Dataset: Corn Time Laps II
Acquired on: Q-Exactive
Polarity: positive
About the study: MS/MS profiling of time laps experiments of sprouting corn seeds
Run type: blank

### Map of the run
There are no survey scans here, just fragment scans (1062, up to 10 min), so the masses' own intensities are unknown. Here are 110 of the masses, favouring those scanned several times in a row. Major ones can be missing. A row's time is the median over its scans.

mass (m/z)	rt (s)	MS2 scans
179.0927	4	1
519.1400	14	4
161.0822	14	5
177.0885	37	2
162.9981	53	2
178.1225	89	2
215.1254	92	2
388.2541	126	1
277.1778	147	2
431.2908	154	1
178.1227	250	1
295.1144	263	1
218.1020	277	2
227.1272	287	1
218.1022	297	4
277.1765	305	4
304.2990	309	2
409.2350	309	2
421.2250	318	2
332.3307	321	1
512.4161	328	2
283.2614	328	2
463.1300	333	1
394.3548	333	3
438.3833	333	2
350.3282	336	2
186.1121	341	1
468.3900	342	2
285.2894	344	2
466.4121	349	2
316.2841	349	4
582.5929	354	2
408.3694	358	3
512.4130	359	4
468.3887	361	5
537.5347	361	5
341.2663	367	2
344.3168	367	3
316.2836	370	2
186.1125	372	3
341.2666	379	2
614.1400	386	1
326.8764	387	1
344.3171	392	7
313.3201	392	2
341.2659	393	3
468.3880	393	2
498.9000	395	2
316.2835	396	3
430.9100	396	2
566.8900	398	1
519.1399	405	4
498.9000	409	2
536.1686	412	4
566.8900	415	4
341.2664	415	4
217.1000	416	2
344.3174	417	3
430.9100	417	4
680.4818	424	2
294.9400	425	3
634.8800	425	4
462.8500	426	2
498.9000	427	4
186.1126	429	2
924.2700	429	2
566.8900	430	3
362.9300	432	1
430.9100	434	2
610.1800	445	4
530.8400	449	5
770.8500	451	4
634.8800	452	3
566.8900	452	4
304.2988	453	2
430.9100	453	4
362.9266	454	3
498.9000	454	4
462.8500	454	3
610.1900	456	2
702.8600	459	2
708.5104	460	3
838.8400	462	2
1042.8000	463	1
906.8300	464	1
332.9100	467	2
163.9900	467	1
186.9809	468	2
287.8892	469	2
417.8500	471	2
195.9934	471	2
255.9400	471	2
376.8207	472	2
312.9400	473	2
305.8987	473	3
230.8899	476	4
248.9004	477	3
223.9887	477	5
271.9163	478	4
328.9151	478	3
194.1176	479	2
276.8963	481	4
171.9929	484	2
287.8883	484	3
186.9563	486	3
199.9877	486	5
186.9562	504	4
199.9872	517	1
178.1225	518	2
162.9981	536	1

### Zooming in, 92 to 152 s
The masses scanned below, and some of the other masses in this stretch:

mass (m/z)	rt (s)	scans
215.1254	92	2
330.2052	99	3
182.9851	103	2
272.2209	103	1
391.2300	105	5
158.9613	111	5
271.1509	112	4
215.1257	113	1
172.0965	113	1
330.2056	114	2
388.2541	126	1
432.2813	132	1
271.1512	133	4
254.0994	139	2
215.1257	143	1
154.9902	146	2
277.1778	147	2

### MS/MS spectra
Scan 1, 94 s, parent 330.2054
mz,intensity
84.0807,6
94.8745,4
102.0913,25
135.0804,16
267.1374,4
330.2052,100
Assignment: Tentatively CN(C)CC(O)COc1ccc(C(C)(C)c2ccc(O)cc2)cc1 or a related isomer (C20H27NO3, [M+H]+). Likely class: Benzene and substituted derivatives.
Structure candidates for C20H27NO3 [M+H]+, most likely first: CN(C)CC(O)COc1ccc(C(C)(C)c2ccc(O)cc2)cc1: 0.22; CCNCC(O)COc1ccc(C(C)(C)c2ccc(O)cc2)cc1 (in silico): 0.07; other: 0.71
Peak assignments: 84.0807 = C5H10N+; 102.0913 = C5H12NO+; 135.0804 = C9H11O+ loss of C11H17NO2; 267.1374 = C18H19O2+; 330.2052 = precursor

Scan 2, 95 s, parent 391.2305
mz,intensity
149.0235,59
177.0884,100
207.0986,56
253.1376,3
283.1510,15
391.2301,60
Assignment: Likely Hexa(methoxymethyl)melamine, COCN(COC)c1nc(N(COC)COC)nc(N(COC)COC)n1 (C15H30N6O6, [M+H]+). Likely class: Organonitrogen compounds.
Structure candidates for C15H30N6O6 [M+H]+, most likely first: Hexa(methoxymethyl)melamine, COCN(COC)c1nc(N(COC)COC)nc(N(COC)COC)n1: 0.79; other: 0.21
Peak assignments: 149.0235 = C8H5O3+; 391.2301 = precursor

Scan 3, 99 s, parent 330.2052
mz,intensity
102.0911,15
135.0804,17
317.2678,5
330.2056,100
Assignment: C20H28NO3+; most likely C20H27NO3 as [M+H]+. No structure assigned.
Structure candidates for C20H27NO3 [M+H]+, most likely first: COc1cccc(CCc2ccccc2OCC(O)CN(C)C)c1: 0.37; CN(C)CC(O)COc1ccc(C(C)(C)c2ccc(O)cc2)cc1: 0.09; COc1cccc(CCc2ccccc2OC(C(C)O)N(C)C)c1: 0.03; other: 0.51
Peak assignments: 102.0911 = C5H12NO+; 135.0804 = C9H11O+ loss of C11H17NO2; 330.2056 = precursor

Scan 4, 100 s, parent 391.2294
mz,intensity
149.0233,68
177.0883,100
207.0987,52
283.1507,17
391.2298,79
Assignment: Likely Hexa(methoxymethyl)melamine, COCN(COC)c1nc(N(COC)COC)nc(N(COC)COC)n1 (C15H30N6O6, [M+H]+). Likely class: Organonitrogen compounds.
Structure candidates for C15H30N6O6 [M+H]+, most likely first: Hexa(methoxymethyl)melamine, COCN(COC)c1nc(N(COC)COC)nc(N(COC)COC)n1: 0.79; other: 0.21
Peak assignments: 149.0233 = C8H5O3+; 391.2298 = precursor

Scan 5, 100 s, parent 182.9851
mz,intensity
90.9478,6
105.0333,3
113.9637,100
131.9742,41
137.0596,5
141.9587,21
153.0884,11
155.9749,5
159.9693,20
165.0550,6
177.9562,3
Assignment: Reads as inorganic or metal-containing ion.

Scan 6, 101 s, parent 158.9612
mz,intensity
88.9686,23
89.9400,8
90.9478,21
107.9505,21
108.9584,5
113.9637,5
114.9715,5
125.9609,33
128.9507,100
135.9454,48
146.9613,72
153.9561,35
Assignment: Reads as inorganic or metal-containing ion.

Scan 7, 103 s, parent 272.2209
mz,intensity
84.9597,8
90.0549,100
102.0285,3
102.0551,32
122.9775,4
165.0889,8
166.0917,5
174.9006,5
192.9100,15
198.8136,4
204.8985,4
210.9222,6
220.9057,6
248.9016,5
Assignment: Tentatively 2-(dodecanoylamino)propanoic acid, CCCCCCCCCCCC(=O)NC(C)C(=O)O or a related isomer (C15H29NO3, [M+H]+). Likely class: Carboxylic acids and derivatives.
Peak assignments: 90.0549 = C3H8NO2+ loss of C12H22O; 102.0551 = C4H8NO2+ loss of C11H22O

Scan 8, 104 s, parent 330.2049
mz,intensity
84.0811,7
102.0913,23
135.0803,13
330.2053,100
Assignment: Tentatively CN(C)CC(O)COc1ccc(C(C)(C)c2ccc(O)cc2)cc1 or a related isomer (C20H27NO3, [M+H]+). Likely class: Benzene and substituted derivatives.
Structure candidates for C20H27NO3 [M+H]+, most likely first: CN(C)CC(O)COc1ccc(C(C)(C)c2ccc(O)cc2)cc1: 0.22; CCNCC(O)COc1ccc(C(C)(C)c2ccc(O)cc2)cc1 (in silico): 0.07; other: 0.71
Peak assignments: 84.0811 = C5H10N+; 102.0913 = C5H12NO+; 135.0803 = C9H11O+ loss of C11H17NO2; 330.2053 = precursor

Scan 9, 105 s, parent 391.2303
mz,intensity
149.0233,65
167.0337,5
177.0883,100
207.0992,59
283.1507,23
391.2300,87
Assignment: Likely Hexa(methoxymethyl)melamine, COCN(COC)c1nc(N(COC)COC)nc(N(COC)COC)n1 (C15H30N6O6, [M+H]+). Likely class: Organonitrogen compounds.
Structure candidates for C15H30N6O6 [M+H]+, most likely first: Hexa(methoxymethyl)melamine, COCN(COC)c1nc(N(COC)COC)nc(N(COC)COC)n1: 0.79; other: 0.21
Peak assignments: 149.0233 = C8H5O3+; 167.0337 = C8H7O4+; 391.2300 = precursor

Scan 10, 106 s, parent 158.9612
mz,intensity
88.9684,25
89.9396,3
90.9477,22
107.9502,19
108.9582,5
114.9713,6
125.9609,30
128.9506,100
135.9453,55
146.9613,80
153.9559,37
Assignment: Reads as inorganic or metal-containing ion.

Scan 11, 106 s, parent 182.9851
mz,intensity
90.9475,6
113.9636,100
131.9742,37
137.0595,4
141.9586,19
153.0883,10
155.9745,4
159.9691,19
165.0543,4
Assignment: Reads as inorganic or metal-containing ion.

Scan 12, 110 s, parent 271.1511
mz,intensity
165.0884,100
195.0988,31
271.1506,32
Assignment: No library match. Formula: undetermined.

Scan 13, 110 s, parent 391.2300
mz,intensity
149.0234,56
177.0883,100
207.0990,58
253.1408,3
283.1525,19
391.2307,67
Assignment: Likely Hexa(methoxymethyl)melamine, COCN(COC)c1nc(N(COC)COC)nc(N(COC)COC)n1 (C15H30N6O6, [M+H]+). Likely class: Organonitrogen compounds.
Structure candidates for C15H30N6O6 [M+H]+, most likely first: Hexa(methoxymethyl)melamine, COCN(COC)c1nc(N(COC)COC)nc(N(COC)COC)n1: 0.79; other: 0.21
Peak assignments: 149.0234 = C8H5O3+; 283.1525 = C13H21N3O4+•; 391.2307 = precursor

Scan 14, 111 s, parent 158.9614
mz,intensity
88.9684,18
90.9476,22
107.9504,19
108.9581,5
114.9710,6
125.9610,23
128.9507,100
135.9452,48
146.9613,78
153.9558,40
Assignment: Reads as salt cluster ion.

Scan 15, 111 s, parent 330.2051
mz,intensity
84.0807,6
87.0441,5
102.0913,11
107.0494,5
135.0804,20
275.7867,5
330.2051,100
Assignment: Tentatively CN(C)CC(O)COc1ccc(C(C)(C)c2ccc(O)cc2)cc1 or a related isomer (C20H27NO3, [M+H]+). Likely class: Benzene and substituted derivatives.
Structure candidates for C20H27NO3 [M+H]+, most likely first: CN(C)CC(O)COc1ccc(C(C)(C)c2ccc(O)cc2)cc1: 0.21; CCNCC(O)COc1ccc(C(C)(C)c2ccc(O)cc2)cc1 (in silico): 0.07; other: 0.72
Peak assignments: 84.0807 = C5H10N+; 87.0441 = C4H7O2+; 102.0913 = C5H12NO+; 107.0494 = C7H7O+; 135.0804 = C9H11O+ loss of C11H17NO2; 330.2051 = precursor

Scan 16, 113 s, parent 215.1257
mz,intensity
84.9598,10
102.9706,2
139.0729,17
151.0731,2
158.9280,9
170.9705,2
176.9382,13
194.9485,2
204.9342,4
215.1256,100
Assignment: Reads as inorganic or metal-containing ion. A better scan would help confirm this.

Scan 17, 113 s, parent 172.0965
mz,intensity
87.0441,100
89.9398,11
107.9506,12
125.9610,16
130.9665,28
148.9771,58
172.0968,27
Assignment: Ion formula C8H14NO3+; adduct and structure open. A better scan would help confirm this.

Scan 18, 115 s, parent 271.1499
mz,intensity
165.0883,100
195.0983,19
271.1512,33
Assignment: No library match. Candidate ion formulas, none certain: C9H23N2O7+ 0.54. If C9H23N2O7+: assigned ions: 195.0983 C6H15N2O5+, 165.0883 C5H13N2O4+.

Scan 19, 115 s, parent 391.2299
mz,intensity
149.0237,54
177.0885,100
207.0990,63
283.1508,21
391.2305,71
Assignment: Likely Hexa(methoxymethyl)melamine, COCN(COC)c1nc(N(COC)COC)nc(N(COC)COC)n1 (C15H30N6O6, [M+H]+). Likely class: Organonitrogen compounds.
Structure candidates for C15H30N6O6 [M+H]+, most likely first: Hexa(methoxymethyl)melamine, COCN(COC)c1nc(N(COC)COC)nc(N(COC)COC)n1: 0.79; other: 0.21
Peak assignments: 149.0237 = C8H5O3+; 177.0885 = C7H9N6+; 391.2305 = precursor

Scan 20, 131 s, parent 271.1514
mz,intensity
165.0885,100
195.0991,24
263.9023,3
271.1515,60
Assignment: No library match. Formula: undetermined.

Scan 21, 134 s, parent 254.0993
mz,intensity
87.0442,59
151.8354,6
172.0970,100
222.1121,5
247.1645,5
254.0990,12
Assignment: C10H17NNaO5+; most likely C10H17NO5 as [M+Na]+. No structure assigned. Likely class: Carboxylic acids and derivatives. Another ion of the same compound would help confirm this.
Peak assignments: 87.0442 = C4H7O2+ loss of C6H10NNaO3; 172.0970 = C8H14NO3+ loss of C2H3NaO2; 254.0990 = precursor

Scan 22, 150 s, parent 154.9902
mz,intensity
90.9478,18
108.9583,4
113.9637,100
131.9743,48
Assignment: Reads as inorganic or metal-containing ion.

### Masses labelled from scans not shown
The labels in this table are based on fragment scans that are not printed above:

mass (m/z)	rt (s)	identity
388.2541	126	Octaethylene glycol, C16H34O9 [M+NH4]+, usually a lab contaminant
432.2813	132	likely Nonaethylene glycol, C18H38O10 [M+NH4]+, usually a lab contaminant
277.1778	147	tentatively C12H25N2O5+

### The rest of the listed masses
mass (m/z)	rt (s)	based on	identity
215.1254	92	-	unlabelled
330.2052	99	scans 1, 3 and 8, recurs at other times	tentatively CN(C)CC(O)COc1ccc(C(C)(C)c2ccc(O)cc2)cc1 or an isomer, C20H27NO3 [M+H]+, usually a lab contaminant (perhaps background, or a peak's tail)
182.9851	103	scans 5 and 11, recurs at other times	probably an inorganic or metal-containing ion (perhaps background, or a peak's tail)
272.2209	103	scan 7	tentatively 2-(dodecanoylamino)propanoic acid or an isomer, C15H29NO3 [M+H]+
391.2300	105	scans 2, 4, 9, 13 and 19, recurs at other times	likely Hexa(methoxymethyl)melamine, C15H30N6O6 [M+H]+, usually a lab contaminant (perhaps background, or a peak's tail)
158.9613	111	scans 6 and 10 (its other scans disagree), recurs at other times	probably an inorganic or metal-containing ion (perhaps background, or a peak's tail)
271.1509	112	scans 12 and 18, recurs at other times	unlabelled (perhaps background, or a peak's tail)
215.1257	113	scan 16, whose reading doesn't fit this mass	unlabelled
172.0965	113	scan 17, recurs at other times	probably C8H14NO3+ (perhaps background, or a peak's tail)
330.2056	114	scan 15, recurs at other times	tentatively CN(C)CC(O)COc1ccc(C(C)(C)c2ccc(O)cc2)cc1 or an isomer, C20H27NO3 [M+H]+, usually a lab contaminant (perhaps background, or a peak's tail)
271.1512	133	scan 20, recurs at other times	unlabelled (perhaps background, or a peak's tail)
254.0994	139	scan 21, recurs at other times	probably C10H17NO5 [M+Na]+ (perhaps background, or a peak's tail)
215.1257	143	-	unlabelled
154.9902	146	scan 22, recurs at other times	probably an inorganic or metal-containing ion (perhaps background, or a peak's tail)